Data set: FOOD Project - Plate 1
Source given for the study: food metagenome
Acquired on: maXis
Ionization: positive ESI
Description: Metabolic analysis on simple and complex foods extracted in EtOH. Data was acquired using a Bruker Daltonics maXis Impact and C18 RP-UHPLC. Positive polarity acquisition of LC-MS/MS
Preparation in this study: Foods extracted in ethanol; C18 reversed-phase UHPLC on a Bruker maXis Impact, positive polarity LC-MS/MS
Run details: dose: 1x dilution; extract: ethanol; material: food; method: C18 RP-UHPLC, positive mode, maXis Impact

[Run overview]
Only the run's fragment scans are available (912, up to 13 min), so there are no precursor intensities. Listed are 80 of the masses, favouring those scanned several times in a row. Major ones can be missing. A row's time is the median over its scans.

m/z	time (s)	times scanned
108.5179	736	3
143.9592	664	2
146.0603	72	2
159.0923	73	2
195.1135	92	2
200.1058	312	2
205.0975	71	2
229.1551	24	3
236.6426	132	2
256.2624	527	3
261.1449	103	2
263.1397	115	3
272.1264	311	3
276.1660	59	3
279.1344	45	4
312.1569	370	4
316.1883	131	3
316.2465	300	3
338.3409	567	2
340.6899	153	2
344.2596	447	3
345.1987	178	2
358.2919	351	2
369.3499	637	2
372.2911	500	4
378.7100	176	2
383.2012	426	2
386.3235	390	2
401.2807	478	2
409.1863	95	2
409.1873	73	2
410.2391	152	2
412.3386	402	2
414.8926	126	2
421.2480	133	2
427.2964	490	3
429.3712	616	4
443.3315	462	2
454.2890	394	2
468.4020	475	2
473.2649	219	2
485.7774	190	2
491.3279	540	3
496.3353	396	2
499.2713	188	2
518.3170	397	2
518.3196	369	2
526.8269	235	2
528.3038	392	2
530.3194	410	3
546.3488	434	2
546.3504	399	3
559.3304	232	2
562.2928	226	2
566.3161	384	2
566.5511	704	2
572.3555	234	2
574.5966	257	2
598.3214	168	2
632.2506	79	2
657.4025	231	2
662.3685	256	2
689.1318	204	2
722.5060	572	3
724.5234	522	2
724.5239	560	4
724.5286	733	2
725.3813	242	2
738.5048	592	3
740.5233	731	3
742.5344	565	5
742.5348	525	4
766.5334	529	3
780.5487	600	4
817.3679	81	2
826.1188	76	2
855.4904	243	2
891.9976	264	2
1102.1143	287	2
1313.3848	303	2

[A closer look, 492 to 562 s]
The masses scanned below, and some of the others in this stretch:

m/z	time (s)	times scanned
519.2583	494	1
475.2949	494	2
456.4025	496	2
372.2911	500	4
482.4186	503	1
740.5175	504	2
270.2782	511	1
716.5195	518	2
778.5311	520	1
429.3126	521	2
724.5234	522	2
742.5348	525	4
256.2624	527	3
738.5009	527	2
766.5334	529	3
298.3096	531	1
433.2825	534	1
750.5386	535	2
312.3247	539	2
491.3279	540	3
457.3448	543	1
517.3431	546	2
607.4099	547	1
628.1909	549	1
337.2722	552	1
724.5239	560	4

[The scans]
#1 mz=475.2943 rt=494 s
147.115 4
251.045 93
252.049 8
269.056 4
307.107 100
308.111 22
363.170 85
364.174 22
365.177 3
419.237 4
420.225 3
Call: Ion C28H44O4P+, likely [M+H]+ of C28H43O4P; structure open. Likely class: Organic phosphoric acids and derivatives.
Assigned peaks: 147.115 C11H15+ | 307.107 C16H20O4P+ | 363.170 C20H28O4P+ | 419.237 C24H36O4P+

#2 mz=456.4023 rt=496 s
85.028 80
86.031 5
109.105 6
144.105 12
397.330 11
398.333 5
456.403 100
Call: Ion formula C27H54NO4+; adduct and structure open. Likely class: Fatty Acyls.
Assigned peaks: 85.028 C4H5O2+ | 397.330 C24H45O4+ | 456.403 C27H54NO4+ precursor

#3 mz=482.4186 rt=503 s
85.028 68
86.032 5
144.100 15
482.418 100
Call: Ion formula C29H56NO4+; adduct and structure open. Likely class: Fatty Acyls.
Assigned peaks: 85.028 C4H5O2+ | 144.100 C7H14NO2+ | 482.418 C29H56NO4+ precursor

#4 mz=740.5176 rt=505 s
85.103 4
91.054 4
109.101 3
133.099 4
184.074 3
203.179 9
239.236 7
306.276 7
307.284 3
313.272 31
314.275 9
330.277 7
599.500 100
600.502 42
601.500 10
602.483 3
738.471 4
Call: PE 36:4, C41H74NO8P, [M+H]+; phosphatidylethanolamine by its class-specific fragments. Sum composition; the individual chains are not resolved.
Assigned peaks: 91.054 C7H7+ | 133.099 C10H13+ | 203.179 C15H23+ | 239.236 C16H31O+ | 306.276 C20H36NO+ | 313.272 C19H37O3+ | 330.277 C22H36NO+ | 599.500 C39H67O4+

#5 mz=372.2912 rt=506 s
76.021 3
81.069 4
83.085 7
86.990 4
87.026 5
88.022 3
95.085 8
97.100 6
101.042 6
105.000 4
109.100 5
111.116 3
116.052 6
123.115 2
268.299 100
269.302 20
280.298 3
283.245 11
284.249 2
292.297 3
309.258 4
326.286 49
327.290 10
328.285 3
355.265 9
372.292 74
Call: Ion C21H42NO2S+, likely [M+H]+ of C21H41NO2S; structure open. Likely class: Carboxylic acids and derivatives.
Assigned peaks: 81.069 C6H9+ | 83.085 C6H11+ | 86.990 C3H3OS+ | 87.026 C4H7S+ | 95.085 C7H11+ | 97.100 C7H13+ | 101.042 C5H9S+ | 109.100 C8H13+ | 116.052 C5H10NS+ | 268.299 C18H38N+ | 283.245 C18H35S+ | 326.286 C20H40NS+ | 355.265 C21H39O2S+ | 372.292 C21H42NO2S+ precursor
Candidates for C21H41NO2S [M+H]+, with the chance of each: 22% CCCCCCCCCCCCCCCCCC1NC(C(=O)O)CS1 (in silico) | 78% something else

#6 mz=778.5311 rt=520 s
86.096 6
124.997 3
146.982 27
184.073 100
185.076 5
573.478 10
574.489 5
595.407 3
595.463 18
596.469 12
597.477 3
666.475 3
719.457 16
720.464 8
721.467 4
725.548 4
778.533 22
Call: [M+H]+ of PC 36:6, C44H76NO8P.
Assigned peaks: 86.096 C5H12N+ | 146.982 C4H4O4P+ | 719.457 C41H68O8P+ | 720.464 C40H67NO8P+ | 778.533 C44H77NO8P+ precursor

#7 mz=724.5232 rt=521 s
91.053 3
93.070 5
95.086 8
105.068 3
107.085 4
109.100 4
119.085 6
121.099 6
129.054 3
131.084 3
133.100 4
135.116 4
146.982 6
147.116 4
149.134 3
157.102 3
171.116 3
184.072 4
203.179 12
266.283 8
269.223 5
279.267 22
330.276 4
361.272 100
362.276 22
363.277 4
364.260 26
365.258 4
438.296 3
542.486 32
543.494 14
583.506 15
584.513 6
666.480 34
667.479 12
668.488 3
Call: Ion C41H75NO7P+, likely [M+H]+ of C41H74NO7P; structure open. Likely class: Glycerophospholipids.
Assigned peaks: 93.070 C7H9+ | 95.086 C7H11+ | 107.085 C8H11+ | 109.100 C8H13+ | 119.085 C9H11+ | 121.099 C9H13+ | 133.100 C10H13+ | 146.982 C4H4O4P+ | 203.179 C15H23+ | 266.283 C18H36N+ | 269.223 C20H29+ | 279.267 C19H35O+ | 330.276 C22H36NO+ | 361.272 C23H37O3+ | 583.506 C39H67O3+ | 666.480 C38H69NO6P+

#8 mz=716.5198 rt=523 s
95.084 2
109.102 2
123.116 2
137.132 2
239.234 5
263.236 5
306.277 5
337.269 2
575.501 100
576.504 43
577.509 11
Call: [M+H]+ of PE 34:2, C39H74NO8P (rule-based lipid annotation). Sum composition; the individual chains are not resolved.
Assigned peaks: 239.234 C16H31O+ | 263.236 C18H31O+ | 306.277 C20H36NO+ | 575.501 C37H67O4+

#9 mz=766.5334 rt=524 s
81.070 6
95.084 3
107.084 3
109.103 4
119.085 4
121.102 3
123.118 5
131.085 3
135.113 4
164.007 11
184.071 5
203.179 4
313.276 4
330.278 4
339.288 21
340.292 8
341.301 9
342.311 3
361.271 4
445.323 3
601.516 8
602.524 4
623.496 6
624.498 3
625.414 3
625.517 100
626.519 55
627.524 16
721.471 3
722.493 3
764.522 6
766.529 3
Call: [M+H]+ of PE 38:5, C43H76NO8P (rule-based lipid annotation).
Assigned peaks: 81.070 C6H9+ | 119.085 C9H11+ | 123.118 C9H15+ | 339.288 C21H39O3+ | 341.301 C21H41O3+ | 601.516 C39H69O4+ | 625.517 C41H69O4+ | 626.519 C37H73NO4P+

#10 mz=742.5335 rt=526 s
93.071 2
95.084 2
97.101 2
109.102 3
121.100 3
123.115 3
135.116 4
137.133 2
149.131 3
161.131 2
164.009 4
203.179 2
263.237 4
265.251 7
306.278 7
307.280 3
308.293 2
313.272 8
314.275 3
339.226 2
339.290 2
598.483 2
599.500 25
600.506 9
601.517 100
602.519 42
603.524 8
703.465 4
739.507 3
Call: phosphatidylethanolamine; PE 36:3; C41H76NO8P; [M+H]+. Only the total of carbons and double bonds is known.
Assigned peaks: 164.009 C4H7NO4P+ | 263.237 C18H31O+ | 265.251 C18H33O+ | 306.278 C20H36NO+ | 313.272 C19H37O3+ | 599.500 C39H67O4+ | 601.517 C39H69O4+

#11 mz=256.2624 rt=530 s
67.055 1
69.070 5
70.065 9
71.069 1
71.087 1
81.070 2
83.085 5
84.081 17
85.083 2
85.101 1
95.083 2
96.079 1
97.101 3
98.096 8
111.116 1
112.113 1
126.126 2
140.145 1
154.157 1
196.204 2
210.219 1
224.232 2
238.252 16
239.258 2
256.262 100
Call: Ion formula C16H34NO+; adduct and structure open.
Assigned peaks: 67.055 C5H7+ | 69.070 C5H9+ | 70.065 C4H8N+ | 81.070 C6H9+ | 83.085 C6H11+ | 84.081 C5H10N+ | 85.101 C6H13+ | 95.083 C7H11+ | 96.079 C6H10N+ | 97.101 C7H13+ | 98.096 C6H12N+ | 111.116 C8H15+ | 112.113 C7H14N+ | 126.126 C8H16N+ | 154.157 C10H20N+ | 196.204 C13H26N+ | 210.219 C14H28N+ | 238.252 C16H32N+ | 256.262 C16H34NO+ precursor

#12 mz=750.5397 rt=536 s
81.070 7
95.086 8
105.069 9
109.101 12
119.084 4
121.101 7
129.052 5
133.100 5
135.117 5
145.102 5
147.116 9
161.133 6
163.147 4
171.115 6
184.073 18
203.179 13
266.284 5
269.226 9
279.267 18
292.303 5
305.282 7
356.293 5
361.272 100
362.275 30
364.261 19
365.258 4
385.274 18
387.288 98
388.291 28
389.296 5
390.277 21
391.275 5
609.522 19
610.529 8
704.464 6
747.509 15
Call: Ion formula C43H77NO7P+; adduct and structure open. Likely class: Glycerophospholipids.
Assigned peaks: 81.070 C6H9+ | 95.086 C7H11+ | 105.069 C8H9+ | 109.101 C8H13+ | 119.084 C9H11+ | 121.101 C9H13+ | 129.052 C6H9O3+ | 133.100 C10H13+ | 135.117 C10H15+ | 145.102 C11H13+ | 147.116 C11H15+ | 161.133 C12H17+ | 163.147 C12H19+ | 171.115 C13H15+ | 203.179 C15H23+ | 266.284 C18H36N+ | 269.226 C20H29+ | 279.267 C19H35O+ | 305.282 C21H37O+ | 356.293 C24H38NO+ | 361.272 C23H37O3+ | 387.288 C25H39O3+ | 609.522 C41H69O3+

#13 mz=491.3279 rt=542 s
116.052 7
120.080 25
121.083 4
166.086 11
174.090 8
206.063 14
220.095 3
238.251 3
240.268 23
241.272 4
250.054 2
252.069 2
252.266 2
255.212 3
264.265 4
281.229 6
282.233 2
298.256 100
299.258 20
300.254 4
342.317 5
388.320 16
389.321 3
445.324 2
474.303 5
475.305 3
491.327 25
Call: Ion C28H47N2O3S+, likely [M+H]+ of C28H46N2O3S; structure open. Likely class: Carboxylic acids and derivatives.
Assigned peaks: 116.052 C5H10NS+ | 120.080 C8H10N+ | 166.086 C9H12NO2+ | 174.090 C11H12NO+ | 206.063 C11H12NOS+ | 240.268 C16H34N+ | 264.265 C18H34N+ | 281.229 C18H33S+ | 298.256 C18H36NS+ | 474.303 C28H44NO3S+ | 491.327 C28H47N2O3S+ precursor
Candidates for C28H46N2O3S [M+H]+, with the chance of each: 19% CCCCCCCCCCCCCCCC1NC(C(=O)NC(Cc2ccccc2)C(=O)O)CS1 (in silico) | 81% something else

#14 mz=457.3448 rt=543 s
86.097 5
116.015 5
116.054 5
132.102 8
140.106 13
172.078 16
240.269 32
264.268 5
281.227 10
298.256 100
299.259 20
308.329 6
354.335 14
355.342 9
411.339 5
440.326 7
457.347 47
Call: Ion C25H49N2O3S+, likely [M+H]+ of C25H48N2O3S; structure open. Likely class: Carboxylic acids and derivatives.
Assigned peaks: 86.097 C5H12N+ | 116.015 C4H6NOS+ | 116.054 C5H10NS+ | 132.102 C6H14NO2+ | 140.106 C8H14NO+ | 172.078 C8H14NOS+ | 240.269 C16H34N+ | 264.268 C18H34N+ | 281.227 C18H33S+ | 298.256 C18H36NS+ | 308.329 C21H42N+ | 354.335 C22H44NO2+ | 411.339 C24H47N2OS+ | 457.347 C25H49N2O3S+ precursor

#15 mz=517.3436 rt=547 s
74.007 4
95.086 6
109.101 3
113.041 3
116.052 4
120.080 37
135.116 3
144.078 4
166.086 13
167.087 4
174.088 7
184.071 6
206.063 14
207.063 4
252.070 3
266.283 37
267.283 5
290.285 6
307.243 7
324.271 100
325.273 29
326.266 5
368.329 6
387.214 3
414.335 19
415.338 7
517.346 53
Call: Ion C30H49N2O3S+, likely [M+H]+ of C30H48N2O3S; structure open. Likely class: Carboxylic acids and derivatives.
Assigned peaks: 95.086 C7H11+ | 120.080 C8H10N+ | 166.086 C9H12NO2+ | 174.088 C11H12NO+ | 206.063 C11H12NOS+ | 266.283 C18H36N+ | 290.285 C20H36N+ | 324.271 C20H38NS+ | 326.266 C19H36NO3+ | 517.346 C30H49N2O3S+ precursor
Candidates for C30H48N2O3S [M+H]+, with the chance of each: 16% CCCCCC=CCC=CCCCCCCCCNC(CS)C(=O)NC(Cc1ccccc1)C(=O)O (in silico) | 5% O=C(O)C(Cc1ccccc1)NC(=O)C1CSC2(CCCCCCCCCCCCCCCCC2)N1 (in silico) | 79% something else

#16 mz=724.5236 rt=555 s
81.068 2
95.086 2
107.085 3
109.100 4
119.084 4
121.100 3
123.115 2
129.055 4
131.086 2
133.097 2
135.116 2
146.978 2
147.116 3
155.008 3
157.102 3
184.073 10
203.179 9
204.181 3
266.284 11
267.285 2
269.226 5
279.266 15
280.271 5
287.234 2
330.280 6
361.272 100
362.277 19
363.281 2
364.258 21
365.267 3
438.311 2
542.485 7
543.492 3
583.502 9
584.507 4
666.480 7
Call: Ion formula C41H75NO7P+; adduct and structure open. Likely class: Glycerophospholipids.
Assigned peaks: 203.179 C15H23+ | 266.284 C18H36N+ | 269.226 C20H29+ | 279.266 C19H35O+ | 330.280 C22H36NO+ | 361.272 C23H37O3+ | 583.502 C39H67O3+ | 666.480 C38H69NO6P+

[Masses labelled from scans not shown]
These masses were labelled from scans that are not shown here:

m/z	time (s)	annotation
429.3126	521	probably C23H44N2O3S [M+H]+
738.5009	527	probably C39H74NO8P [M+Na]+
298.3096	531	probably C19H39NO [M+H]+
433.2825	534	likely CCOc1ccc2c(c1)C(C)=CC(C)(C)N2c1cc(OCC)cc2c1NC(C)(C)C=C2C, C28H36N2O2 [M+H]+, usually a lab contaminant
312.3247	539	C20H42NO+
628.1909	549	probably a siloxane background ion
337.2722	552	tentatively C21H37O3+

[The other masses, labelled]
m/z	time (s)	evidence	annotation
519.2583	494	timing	probably [M+2Na-H]+ of the molecule that gives 475.2949 (C28H43O4P)
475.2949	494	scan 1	probably C28H43O4P [M+H]+
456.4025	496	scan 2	C27H54NO4+
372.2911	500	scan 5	probably C21H41NO2S [M+H]+
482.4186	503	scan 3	C29H56NO4+
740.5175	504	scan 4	PE 36:4, C41H74NO8P [M+H]+
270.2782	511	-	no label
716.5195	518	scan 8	PE 34:2, C39H74NO8P [M+H]+
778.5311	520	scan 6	PC 36:6, C44H76NO8P [M+H]+
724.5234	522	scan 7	probably C41H74NO7P [M+H]+
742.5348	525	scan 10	PE 36:3, C41H76NO8P [M+H]+
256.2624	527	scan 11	C16H34NO+
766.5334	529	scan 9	PE 38:5, C43H76NO8P [M+H]+
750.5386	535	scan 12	C43H77NO7P+
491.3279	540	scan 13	probably C28H46N2O3S [M+H]+
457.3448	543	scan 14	probably C25H48N2O3S [M+H]+
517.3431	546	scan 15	probably C30H48N2O3S [M+H]+
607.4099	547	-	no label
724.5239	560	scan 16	C41H75NO7P+

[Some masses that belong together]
- At 494 s, 2 masses probably come from one molecule, C28H43O4P: 475.2949 [M+H]+ and 519.2583 [M+2Na-H]+.